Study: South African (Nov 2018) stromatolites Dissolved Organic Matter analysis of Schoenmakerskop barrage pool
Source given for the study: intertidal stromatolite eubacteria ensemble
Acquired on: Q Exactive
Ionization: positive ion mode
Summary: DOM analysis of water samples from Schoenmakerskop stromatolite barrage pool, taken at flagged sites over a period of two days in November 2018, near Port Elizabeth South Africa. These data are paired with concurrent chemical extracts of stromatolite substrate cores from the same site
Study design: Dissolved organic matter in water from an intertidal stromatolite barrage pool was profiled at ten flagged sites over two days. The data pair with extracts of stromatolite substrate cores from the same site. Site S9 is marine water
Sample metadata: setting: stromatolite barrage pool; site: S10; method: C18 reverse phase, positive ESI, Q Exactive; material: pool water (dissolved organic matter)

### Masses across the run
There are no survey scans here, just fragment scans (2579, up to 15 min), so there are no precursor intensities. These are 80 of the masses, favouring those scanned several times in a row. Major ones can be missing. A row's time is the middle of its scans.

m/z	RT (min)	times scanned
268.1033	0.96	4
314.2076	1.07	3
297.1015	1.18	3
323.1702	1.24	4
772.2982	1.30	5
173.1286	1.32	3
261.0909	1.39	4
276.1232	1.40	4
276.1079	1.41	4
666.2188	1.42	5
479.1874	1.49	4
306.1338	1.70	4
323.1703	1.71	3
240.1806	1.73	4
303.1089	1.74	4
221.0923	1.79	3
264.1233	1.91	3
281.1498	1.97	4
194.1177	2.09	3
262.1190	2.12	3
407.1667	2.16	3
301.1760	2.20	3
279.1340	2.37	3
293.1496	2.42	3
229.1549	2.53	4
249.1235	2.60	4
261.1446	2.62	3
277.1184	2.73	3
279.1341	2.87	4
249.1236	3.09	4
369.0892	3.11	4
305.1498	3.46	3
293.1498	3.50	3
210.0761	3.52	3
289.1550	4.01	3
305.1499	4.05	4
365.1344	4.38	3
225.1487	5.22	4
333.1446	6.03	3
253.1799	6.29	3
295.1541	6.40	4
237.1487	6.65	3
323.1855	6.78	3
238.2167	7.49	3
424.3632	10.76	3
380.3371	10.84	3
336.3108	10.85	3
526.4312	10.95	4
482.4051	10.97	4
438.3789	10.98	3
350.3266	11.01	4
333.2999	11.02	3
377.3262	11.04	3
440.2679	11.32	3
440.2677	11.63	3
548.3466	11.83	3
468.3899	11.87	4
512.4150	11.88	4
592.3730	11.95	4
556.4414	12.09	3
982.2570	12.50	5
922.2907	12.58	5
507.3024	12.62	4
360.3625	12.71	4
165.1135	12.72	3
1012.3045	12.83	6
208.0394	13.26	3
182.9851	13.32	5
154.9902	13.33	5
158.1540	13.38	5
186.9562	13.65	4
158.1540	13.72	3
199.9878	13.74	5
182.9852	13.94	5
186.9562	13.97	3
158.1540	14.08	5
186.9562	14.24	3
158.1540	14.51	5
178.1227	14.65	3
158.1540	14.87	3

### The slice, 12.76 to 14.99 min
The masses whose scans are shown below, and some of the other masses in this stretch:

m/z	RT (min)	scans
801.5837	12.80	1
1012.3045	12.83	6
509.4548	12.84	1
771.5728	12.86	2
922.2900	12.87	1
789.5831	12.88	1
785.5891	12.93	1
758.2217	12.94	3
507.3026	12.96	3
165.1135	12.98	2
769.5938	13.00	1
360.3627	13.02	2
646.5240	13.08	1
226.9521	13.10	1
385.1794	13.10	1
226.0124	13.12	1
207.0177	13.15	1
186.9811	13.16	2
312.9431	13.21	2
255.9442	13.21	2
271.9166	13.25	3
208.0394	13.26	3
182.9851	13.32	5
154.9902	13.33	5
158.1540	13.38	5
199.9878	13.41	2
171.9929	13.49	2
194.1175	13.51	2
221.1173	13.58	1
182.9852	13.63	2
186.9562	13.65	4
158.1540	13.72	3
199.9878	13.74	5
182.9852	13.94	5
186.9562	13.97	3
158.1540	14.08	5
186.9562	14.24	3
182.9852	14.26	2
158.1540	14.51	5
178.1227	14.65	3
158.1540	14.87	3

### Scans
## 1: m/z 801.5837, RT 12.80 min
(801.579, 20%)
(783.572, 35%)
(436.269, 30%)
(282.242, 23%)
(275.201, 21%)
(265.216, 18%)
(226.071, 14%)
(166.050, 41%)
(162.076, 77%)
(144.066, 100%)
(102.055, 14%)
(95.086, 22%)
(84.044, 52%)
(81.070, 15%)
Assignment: Mass differences fit H2O to 783.572. By mass alone: 162.076 C6H12NO4+, 144.066 C6H10NO3+, 102.055 C4H8NO2+, 95.086 C7H11+, 84.044 C4H6NO+, 81.070 C6H9+.

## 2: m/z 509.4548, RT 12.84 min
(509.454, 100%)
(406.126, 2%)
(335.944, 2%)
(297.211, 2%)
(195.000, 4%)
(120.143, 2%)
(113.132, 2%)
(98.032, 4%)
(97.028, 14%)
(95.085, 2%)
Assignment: Composition C30H62NaO4+; not identified further. Another ion of the same compound would help confirm this.

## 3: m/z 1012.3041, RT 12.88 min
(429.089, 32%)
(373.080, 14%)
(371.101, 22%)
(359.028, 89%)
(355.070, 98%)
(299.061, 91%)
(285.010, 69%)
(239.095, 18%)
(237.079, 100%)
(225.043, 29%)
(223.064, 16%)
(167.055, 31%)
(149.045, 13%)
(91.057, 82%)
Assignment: Reads as siloxane background ion.

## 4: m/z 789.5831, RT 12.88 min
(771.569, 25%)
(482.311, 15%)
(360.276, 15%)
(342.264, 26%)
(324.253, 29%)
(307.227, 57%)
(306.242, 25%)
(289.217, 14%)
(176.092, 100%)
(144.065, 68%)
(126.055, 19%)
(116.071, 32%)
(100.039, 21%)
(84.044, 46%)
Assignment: Best ion formula, uncertain: C42H81N2O11+. Another ion of the same compound would help confirm this.
Peak assignments:
  360.276 C22H36N2O2+•
  342.264 C19H36NO4+
  324.253 C19H34NO3+
  307.227 C19H31O3+
  306.242 C19H32NO2+
  289.217 C19H29O2+
  176.092 C7H14NO4+
  144.065 C6H10NO3+
  126.055 C6H8NO2+
  116.071 C5H10NO2+
  100.039 C4H6NO2+
  84.044 C4H6NO+

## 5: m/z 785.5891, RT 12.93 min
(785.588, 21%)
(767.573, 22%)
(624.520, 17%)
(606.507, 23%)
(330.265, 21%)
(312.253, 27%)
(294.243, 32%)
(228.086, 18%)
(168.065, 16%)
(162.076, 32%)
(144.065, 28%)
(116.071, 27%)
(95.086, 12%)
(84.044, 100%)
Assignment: Best ion formula, uncertain: C43H81N2O10+.
Peak assignments:
  785.588 C43H81N2O10+ (precursor)
  624.520 C37H70NO6+ (loss of C6H11NO4)
  330.265 C18H36NO4+
  312.253 C18H34NO3+
  294.243 C18H32NO2+
  228.086 C10H14NO5+
  168.065 C8H10NO3+
  162.076 C6H12NO4+
  144.065 C6H10NO3+
  116.071 C5H10NO2+
  95.086 C7H11+
  84.044 C4H6NO+

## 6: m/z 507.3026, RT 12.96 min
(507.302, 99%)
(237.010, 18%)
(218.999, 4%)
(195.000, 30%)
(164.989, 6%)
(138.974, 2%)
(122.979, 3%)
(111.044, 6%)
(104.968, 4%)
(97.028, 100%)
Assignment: Tentative formulas, best first: C22H43N4O9+ 0.35. By mass alone: 111.044 C6H7O2+, 97.028 C5H5O2+.

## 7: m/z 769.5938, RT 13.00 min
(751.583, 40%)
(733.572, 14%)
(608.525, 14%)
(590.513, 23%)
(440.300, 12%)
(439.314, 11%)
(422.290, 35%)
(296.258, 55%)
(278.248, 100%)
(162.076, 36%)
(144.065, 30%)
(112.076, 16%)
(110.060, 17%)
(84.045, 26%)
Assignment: Mass differences fit H2O to 751.583, 2 H2O to 733.572. By mass alone: 162.076 C6H12NO4+, 144.065 C6H10NO3+, 112.076 C6H10NO+, 110.060 C6H8NO+, 84.045 C4H6NO+.

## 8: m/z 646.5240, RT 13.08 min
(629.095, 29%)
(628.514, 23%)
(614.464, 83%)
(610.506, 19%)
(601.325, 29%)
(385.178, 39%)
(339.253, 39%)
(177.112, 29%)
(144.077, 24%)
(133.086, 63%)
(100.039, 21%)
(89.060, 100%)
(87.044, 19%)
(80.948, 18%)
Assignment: Mass differences fit H2O to 628.514. By mass alone: 144.077 C5H10N3O2+, 133.086 C6H13O3+, 100.039 C4H6NO2+, 89.060 C4H9O2+, 87.044 C4H7O2+.

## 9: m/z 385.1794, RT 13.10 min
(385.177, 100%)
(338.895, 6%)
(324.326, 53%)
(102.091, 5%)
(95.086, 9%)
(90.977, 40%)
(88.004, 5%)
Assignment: By mass alone: 102.091 C5H12NO+, 95.086 C7H11+.

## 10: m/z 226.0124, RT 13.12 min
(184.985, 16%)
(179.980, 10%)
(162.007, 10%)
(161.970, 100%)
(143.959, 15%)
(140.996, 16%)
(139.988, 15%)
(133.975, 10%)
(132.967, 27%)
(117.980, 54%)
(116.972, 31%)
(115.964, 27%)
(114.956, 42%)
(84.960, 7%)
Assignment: Reads as inorganic or metal-containing ion.

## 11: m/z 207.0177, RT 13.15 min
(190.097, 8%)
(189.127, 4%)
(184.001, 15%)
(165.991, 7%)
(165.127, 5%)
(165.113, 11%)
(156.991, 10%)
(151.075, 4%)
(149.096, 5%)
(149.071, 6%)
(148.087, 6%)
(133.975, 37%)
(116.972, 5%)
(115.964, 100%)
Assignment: Not annotated.

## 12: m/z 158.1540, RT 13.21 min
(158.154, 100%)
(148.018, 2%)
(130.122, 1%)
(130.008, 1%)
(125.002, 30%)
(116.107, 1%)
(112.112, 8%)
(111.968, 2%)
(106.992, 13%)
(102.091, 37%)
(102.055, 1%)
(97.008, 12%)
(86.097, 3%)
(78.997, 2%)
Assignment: Likely formula C9H19NO ([M+H]+, ion C9H20NO+).

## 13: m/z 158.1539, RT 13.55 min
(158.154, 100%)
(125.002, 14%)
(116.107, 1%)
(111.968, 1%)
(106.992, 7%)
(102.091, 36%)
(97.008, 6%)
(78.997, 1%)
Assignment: Likely formula C9H19NO ([M+H]+, ion C9H20NO+).
Peak assignments:
  158.154 C9H20NO+ (precursor)
  102.091 C5H12NO+ (loss of C4H8)

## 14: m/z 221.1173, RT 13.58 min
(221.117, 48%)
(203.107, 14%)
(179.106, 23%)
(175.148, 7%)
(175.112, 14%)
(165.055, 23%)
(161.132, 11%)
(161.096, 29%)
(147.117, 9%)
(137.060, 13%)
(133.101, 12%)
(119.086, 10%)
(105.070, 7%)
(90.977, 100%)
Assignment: Composition C13H17O3+; not identified further.
Peak assignments:
  221.117 C13H17O3+ (precursor)
  203.107 C13H15O2+ (loss of H2O)
  179.106 C11H15O2+ (loss of C2H2O)
  175.112 C12H15O+ (loss of CH2O2)
  165.055 C9H9O3+ (loss of C4H8)
  161.096 C11H13O+ (loss of C2H4O2)
  147.117 C11H15+ (loss of C2H2O3)
  137.060 C8H9O2+ (loss of C5H8O)
  133.101 C10H13+ (loss of C3H4O3)
  119.086 C9H11+ (loss of C4H6O3)
  105.070 C8H9+ (loss of C5H8O3)

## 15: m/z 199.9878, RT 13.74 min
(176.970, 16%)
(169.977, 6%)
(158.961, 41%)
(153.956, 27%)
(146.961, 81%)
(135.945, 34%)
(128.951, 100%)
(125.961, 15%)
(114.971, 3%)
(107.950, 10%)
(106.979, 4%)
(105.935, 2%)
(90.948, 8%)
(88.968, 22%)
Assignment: Reads as inorganic or metal-containing ion.

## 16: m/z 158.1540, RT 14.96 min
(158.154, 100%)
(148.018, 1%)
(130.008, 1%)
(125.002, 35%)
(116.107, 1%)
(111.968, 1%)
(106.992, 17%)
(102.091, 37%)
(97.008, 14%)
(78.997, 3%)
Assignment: Likely formula C9H19NO ([M+H]+, ion C9H20NO+).

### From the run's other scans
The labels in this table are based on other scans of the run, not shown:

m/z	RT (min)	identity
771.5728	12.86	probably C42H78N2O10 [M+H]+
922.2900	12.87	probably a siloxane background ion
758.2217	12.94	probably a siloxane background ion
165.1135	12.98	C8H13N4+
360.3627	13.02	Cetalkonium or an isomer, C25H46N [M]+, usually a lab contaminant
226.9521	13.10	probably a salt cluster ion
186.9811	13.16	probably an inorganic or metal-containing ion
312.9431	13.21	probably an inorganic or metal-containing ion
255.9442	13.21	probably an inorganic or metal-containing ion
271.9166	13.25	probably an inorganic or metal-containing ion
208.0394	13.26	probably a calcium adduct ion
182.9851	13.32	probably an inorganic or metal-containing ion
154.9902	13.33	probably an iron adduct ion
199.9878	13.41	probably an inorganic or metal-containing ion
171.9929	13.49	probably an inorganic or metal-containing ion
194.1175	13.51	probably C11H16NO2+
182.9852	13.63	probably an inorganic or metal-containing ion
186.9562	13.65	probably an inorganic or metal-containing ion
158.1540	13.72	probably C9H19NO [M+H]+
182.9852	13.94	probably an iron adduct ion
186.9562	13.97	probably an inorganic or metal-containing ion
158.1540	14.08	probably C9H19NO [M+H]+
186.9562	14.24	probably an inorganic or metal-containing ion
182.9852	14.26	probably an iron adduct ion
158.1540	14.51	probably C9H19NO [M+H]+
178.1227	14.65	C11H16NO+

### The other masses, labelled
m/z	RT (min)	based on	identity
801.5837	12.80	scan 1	no label
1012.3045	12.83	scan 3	probably a siloxane background ion
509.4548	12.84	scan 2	probably C30H62NaO4+
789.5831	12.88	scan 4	tentatively C42H81N2O11+
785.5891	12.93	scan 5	tentatively C43H81N2O10+
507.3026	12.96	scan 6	no label
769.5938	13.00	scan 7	no label
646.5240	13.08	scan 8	no label
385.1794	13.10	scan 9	no label
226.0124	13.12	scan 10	probably an inorganic or metal-containing ion
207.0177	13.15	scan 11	no label
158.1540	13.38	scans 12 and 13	probably C9H19NO [M+H]+
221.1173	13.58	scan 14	C13H17O3+
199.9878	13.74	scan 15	probably an inorganic or metal-containing ion
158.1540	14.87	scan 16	probably C9H19NO [M+H]+